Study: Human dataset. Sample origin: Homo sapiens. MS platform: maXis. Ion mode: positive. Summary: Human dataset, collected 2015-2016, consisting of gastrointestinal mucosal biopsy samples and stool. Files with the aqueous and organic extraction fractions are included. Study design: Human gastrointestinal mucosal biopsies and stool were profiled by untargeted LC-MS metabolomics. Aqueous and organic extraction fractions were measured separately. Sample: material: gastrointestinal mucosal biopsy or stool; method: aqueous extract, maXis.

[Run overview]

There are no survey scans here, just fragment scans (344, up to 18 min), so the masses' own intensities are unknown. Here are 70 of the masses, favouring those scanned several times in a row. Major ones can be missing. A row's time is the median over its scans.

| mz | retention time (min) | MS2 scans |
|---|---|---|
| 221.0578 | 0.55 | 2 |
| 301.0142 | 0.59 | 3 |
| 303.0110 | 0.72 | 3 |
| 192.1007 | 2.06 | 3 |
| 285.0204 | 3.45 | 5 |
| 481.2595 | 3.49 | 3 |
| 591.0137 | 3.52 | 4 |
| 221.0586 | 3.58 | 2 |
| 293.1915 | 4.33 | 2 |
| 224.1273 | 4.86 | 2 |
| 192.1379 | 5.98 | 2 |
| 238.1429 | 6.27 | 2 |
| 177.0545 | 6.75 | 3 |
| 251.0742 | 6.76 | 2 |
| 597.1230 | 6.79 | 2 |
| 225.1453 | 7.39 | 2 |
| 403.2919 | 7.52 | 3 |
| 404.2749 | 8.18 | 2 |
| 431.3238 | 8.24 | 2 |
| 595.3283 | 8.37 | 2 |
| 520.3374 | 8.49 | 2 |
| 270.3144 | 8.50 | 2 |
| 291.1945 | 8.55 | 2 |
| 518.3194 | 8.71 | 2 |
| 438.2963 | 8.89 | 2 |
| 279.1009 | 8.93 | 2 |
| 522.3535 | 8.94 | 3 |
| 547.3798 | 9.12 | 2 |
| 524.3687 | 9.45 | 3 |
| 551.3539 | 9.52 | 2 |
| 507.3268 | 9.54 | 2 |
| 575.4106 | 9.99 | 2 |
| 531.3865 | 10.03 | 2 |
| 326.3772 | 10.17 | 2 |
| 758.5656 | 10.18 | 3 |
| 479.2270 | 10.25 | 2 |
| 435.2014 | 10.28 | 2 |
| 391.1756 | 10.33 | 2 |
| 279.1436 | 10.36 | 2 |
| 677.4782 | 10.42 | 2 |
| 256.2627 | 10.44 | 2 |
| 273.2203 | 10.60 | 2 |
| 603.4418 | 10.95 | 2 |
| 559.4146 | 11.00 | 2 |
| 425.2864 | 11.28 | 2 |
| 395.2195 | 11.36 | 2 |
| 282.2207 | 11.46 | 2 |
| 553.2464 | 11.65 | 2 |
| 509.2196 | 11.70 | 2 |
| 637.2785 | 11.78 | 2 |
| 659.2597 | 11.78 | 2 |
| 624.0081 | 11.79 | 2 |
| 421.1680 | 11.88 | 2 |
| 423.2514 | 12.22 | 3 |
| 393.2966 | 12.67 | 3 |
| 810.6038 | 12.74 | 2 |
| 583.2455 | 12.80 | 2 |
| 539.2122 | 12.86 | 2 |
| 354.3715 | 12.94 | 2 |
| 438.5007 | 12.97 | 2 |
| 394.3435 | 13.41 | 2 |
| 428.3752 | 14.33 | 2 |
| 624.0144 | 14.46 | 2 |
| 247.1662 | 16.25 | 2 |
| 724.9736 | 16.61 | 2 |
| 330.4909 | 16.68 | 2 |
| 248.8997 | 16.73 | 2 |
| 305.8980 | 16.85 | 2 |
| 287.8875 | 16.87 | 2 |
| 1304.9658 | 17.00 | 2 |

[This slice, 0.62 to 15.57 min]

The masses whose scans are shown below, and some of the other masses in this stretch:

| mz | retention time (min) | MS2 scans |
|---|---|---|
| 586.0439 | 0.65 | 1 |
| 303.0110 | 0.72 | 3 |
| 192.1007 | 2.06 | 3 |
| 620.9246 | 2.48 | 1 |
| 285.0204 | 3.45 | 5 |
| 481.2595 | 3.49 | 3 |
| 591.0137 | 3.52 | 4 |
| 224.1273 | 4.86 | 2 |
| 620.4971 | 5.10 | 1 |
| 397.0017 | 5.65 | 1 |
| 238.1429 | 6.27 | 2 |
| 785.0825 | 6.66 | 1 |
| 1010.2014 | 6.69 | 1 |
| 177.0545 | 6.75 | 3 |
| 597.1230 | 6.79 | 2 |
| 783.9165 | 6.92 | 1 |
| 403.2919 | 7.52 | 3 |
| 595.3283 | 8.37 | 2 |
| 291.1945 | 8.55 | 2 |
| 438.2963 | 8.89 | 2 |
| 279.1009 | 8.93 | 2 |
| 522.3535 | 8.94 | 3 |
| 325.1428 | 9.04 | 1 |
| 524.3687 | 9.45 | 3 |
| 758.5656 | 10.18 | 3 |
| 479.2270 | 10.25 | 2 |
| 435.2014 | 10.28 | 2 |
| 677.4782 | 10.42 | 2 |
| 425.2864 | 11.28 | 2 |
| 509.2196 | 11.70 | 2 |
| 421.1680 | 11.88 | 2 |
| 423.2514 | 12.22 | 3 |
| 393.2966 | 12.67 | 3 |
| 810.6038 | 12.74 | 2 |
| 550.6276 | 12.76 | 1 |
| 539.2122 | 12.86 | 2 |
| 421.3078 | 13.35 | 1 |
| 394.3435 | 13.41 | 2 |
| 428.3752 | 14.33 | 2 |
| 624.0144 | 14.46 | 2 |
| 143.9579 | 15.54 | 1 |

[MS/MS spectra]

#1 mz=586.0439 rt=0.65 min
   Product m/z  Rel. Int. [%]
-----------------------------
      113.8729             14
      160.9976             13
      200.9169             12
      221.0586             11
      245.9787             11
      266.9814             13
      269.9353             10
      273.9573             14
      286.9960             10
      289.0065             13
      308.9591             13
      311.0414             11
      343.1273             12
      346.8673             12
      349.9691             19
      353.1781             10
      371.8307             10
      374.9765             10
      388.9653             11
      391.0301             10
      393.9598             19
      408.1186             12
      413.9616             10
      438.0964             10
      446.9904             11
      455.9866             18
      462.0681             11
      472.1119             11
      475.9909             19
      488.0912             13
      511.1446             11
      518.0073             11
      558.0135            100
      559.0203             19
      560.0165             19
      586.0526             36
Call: Precursor loses C2H4 to 558.0135. Ranked ion formulas (unconfirmed): C15H23N3NaO16P2+, score 0.19. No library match.

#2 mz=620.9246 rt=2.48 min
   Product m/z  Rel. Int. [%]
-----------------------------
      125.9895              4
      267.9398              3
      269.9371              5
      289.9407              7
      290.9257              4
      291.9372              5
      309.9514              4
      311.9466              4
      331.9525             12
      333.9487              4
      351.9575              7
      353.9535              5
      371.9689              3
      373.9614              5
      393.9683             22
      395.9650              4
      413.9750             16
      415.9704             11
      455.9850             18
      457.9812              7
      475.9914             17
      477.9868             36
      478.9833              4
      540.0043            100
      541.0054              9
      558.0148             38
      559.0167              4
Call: Likely inorganic or metal-containing ion. Estimated probability 0.80.

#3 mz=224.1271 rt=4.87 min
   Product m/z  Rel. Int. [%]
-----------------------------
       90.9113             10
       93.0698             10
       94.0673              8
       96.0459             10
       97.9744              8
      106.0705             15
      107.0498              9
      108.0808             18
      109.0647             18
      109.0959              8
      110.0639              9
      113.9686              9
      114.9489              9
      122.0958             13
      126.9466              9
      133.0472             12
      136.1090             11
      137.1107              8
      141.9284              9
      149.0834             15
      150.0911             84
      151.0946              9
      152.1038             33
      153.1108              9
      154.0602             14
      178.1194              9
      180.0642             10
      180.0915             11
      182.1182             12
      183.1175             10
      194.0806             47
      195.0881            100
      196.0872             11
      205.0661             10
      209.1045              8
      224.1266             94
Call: Tentative composition C12H18NO3+. Estimated probability 0.87.
Peaks:
93.0698 C7H9+
107.0498 C7H7O+
108.0808 C7H10N+
109.0647 C7H9O+
122.0958 C8H12N+
150.0911 C9H12NO+ (loss of C3H6O2)
180.0642 C9H10NO3+ (loss of C3H8)
182.1182 C10H16NO2+ (loss of C2H2O)
194.0806 C10H12NO3+ (loss of C2H6)
224.1266 C12H18NO3+ (precursor)

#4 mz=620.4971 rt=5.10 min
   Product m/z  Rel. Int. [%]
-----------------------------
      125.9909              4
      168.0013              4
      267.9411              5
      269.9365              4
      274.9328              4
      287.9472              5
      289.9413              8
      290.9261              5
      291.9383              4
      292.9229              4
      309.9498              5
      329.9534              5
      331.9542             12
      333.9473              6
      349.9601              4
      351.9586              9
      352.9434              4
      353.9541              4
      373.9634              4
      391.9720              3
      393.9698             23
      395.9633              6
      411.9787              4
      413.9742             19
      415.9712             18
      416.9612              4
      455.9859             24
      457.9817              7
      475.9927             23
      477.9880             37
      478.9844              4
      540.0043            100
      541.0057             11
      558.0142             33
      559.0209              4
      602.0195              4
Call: Likely inorganic or metal-containing ion. Estimated probability 0.80.

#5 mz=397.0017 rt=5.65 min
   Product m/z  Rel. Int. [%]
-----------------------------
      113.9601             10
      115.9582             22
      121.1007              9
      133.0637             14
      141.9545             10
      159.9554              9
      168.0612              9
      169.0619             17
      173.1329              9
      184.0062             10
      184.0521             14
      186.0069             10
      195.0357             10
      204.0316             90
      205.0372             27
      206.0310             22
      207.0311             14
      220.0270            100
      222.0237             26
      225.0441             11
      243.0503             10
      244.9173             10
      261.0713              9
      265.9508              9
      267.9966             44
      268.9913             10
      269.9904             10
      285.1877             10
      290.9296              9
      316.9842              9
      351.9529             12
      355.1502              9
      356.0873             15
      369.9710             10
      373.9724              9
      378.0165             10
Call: By mass alone: 173.1329 C13H17+, 121.1007 C9H13+. No confident formula. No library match.

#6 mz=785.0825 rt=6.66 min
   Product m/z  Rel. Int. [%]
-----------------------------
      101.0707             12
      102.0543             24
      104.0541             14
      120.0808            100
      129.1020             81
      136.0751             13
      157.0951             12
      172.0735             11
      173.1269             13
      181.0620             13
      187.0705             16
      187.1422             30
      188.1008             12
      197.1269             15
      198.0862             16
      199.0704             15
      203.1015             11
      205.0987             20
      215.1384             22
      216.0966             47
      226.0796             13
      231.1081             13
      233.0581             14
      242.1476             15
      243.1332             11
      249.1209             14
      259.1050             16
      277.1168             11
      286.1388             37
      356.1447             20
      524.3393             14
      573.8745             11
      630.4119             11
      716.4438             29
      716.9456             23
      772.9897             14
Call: By mass alone: 120.0808 C8H10N+, 102.0543 C4H8NO2+, 101.0707 C4H9N2O+. No confident formula. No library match.

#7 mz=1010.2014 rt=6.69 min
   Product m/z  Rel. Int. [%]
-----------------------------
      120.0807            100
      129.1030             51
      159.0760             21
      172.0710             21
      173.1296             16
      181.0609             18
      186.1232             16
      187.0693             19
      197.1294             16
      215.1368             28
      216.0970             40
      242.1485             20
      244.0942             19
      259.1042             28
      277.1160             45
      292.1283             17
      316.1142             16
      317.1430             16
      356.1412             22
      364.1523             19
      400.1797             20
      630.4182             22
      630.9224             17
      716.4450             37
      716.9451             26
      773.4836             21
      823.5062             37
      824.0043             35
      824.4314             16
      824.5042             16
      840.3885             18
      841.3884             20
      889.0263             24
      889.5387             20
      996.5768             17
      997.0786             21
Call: By mass alone: 129.1030 C6H13N2O+, 120.0807 C8H10N+. No confident formula. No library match.

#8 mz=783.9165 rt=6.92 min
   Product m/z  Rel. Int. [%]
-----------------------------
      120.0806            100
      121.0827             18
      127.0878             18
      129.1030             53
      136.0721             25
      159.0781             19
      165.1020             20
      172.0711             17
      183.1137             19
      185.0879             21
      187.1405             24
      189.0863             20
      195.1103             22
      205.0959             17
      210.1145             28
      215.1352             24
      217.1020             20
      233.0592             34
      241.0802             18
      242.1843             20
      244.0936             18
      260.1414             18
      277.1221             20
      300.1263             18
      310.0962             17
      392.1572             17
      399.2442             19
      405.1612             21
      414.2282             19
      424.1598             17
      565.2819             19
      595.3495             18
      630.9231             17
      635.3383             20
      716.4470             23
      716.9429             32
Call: By mass alone: 129.1030 C6H13N2O+, 120.0806 C8H10N+. No confident formula. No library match.

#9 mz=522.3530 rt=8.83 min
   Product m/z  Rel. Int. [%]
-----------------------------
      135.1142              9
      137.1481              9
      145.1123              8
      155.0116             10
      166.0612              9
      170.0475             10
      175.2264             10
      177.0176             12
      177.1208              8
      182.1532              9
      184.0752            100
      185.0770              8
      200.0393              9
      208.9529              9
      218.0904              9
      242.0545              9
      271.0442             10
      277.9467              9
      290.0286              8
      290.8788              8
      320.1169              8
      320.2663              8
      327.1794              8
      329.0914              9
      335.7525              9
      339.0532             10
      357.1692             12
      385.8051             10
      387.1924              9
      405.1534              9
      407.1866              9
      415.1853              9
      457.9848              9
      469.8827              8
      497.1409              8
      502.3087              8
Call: Tentative composition C26H53NO7P+. Estimated probability 0.60. Likely class: Glycerophospholipids.
Peaks:
166.0612 C5H13NO3P+
177.0176 C9H5O4+
182.1532 C11H20NO+
184.0752 C12H10NO+

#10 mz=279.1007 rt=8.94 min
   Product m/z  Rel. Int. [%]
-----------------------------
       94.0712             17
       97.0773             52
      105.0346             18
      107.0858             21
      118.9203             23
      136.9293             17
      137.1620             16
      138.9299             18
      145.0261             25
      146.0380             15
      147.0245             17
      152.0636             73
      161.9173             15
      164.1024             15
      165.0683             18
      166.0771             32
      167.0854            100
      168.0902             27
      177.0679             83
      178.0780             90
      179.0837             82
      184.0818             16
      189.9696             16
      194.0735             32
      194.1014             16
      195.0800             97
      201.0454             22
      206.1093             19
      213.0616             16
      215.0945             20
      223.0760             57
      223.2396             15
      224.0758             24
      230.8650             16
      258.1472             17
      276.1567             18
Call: C18H15O3+; most likely C18H14O3 as [M+H]+. No structure assigned.

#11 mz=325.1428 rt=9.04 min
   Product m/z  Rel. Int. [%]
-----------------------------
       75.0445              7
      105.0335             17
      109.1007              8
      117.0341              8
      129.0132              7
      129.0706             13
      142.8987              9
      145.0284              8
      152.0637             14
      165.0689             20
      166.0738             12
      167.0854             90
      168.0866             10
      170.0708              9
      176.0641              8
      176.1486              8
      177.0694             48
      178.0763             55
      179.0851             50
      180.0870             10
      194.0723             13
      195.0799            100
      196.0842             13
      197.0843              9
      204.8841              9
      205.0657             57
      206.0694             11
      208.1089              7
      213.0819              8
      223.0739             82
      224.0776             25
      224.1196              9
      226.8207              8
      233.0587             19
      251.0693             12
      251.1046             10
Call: C20H21O4+; most likely C20H20O4 as [M+H]+. No structure assigned. Estimated probability 0.84.
Peaks:
75.0445 C3H7O2+
105.0335 C7H5O+
109.1007 C8H13+
117.0341 C8H5O+
129.0706 C10H9+
145.0284 C9H5O2+
165.0689 C13H9+
167.0854 C13H11+
177.0694 C14H9+
179.0851 C14H11+
195.0799 C14H11O+
205.0657 C15H9O+
223.0739 C15H11O2+
251.0693 C16H11O3+ (loss of C4H10O)
251.1046 C17H15O2+ (loss of C3H6O2)
Chance of each structure for C20H20O4 [M+H]+:
diethyl (E)-2,3-diphenylbut-2-enedioate, CCOC(=O)C(=C(C(=O)OCC)c1ccccc1)c1ccccc1 (0.18)
not listed (0.82)

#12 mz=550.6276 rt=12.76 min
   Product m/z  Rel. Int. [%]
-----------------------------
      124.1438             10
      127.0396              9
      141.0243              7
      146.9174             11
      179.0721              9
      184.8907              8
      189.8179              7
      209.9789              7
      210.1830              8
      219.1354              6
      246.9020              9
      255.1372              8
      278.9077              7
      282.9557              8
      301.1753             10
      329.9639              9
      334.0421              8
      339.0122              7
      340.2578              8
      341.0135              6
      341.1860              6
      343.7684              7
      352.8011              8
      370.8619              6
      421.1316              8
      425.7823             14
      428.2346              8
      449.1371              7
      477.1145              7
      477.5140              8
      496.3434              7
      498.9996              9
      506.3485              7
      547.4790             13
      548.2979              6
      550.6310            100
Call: Tentative composition C38H80N+.

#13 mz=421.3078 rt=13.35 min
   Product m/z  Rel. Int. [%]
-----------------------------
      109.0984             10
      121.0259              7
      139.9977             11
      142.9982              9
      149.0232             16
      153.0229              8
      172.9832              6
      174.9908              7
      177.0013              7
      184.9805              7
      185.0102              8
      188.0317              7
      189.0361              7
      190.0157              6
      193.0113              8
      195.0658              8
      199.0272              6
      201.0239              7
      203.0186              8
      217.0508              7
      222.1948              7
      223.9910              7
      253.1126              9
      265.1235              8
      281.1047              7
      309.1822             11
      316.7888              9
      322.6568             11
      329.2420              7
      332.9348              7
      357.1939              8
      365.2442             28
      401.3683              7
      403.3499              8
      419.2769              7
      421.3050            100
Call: Precursor loses C4H8 to 365.2442. By mass alone: 142.9982 C5H3O5+. No confident formula. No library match.

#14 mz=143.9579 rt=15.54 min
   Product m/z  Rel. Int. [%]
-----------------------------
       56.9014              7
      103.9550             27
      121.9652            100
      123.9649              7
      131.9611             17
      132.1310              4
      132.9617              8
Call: Likely inorganic or metal-containing ion. Estimated probability 0.80.

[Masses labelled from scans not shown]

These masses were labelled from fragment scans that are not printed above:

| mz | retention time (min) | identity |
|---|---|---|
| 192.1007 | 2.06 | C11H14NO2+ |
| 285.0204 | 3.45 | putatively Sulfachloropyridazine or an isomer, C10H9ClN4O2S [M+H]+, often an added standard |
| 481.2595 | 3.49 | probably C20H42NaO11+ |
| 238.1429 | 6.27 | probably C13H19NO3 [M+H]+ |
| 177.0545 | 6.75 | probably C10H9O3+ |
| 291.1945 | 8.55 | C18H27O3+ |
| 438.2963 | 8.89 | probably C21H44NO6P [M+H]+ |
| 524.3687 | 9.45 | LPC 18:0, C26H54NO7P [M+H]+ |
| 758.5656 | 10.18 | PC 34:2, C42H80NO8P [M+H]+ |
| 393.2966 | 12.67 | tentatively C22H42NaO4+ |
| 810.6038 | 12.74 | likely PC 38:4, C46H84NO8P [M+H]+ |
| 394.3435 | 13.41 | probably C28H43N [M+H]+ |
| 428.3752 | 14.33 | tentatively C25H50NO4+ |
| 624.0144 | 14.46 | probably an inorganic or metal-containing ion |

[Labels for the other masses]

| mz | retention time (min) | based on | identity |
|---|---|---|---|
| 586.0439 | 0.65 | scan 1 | no label |
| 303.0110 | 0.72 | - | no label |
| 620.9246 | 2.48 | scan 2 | probably an inorganic or metal-containing ion |
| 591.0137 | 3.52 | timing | probably [2M+Na]+ of the molecule that gives 285.0204 (putatively Sulfachloropyridazine or an isomer), often an added standard |
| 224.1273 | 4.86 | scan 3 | tentatively C12H18NO3+ |
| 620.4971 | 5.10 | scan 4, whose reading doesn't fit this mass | no label |
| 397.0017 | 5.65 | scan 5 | no label |
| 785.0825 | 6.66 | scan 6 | no label |
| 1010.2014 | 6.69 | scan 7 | no label |
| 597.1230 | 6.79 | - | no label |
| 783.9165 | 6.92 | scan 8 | no label |
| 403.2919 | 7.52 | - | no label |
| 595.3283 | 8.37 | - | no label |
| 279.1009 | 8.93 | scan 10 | probably C18H14O3 [M+H]+ |
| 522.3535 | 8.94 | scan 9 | tentatively C26H53NO7P+ |
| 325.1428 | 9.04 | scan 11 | probably C20H20O4 [M+H]+ |
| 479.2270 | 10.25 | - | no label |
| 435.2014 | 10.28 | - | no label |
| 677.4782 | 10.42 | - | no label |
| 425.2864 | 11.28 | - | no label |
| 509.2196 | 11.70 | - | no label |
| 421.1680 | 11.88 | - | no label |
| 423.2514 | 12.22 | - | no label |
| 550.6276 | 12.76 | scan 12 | tentatively C38H80N+ |
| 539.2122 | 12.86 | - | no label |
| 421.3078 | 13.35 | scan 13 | no label |
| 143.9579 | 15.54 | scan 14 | probably an inorganic or metal-containing ion |

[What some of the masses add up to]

- At 3.45 min, 2 masses probably come from one molecule, putatively Sulfachloropyridazine or an isomer (C10H9ClN4O2S), often an added standard: 285.0204 [M+H]+ and 591.0137 [2M+Na]+.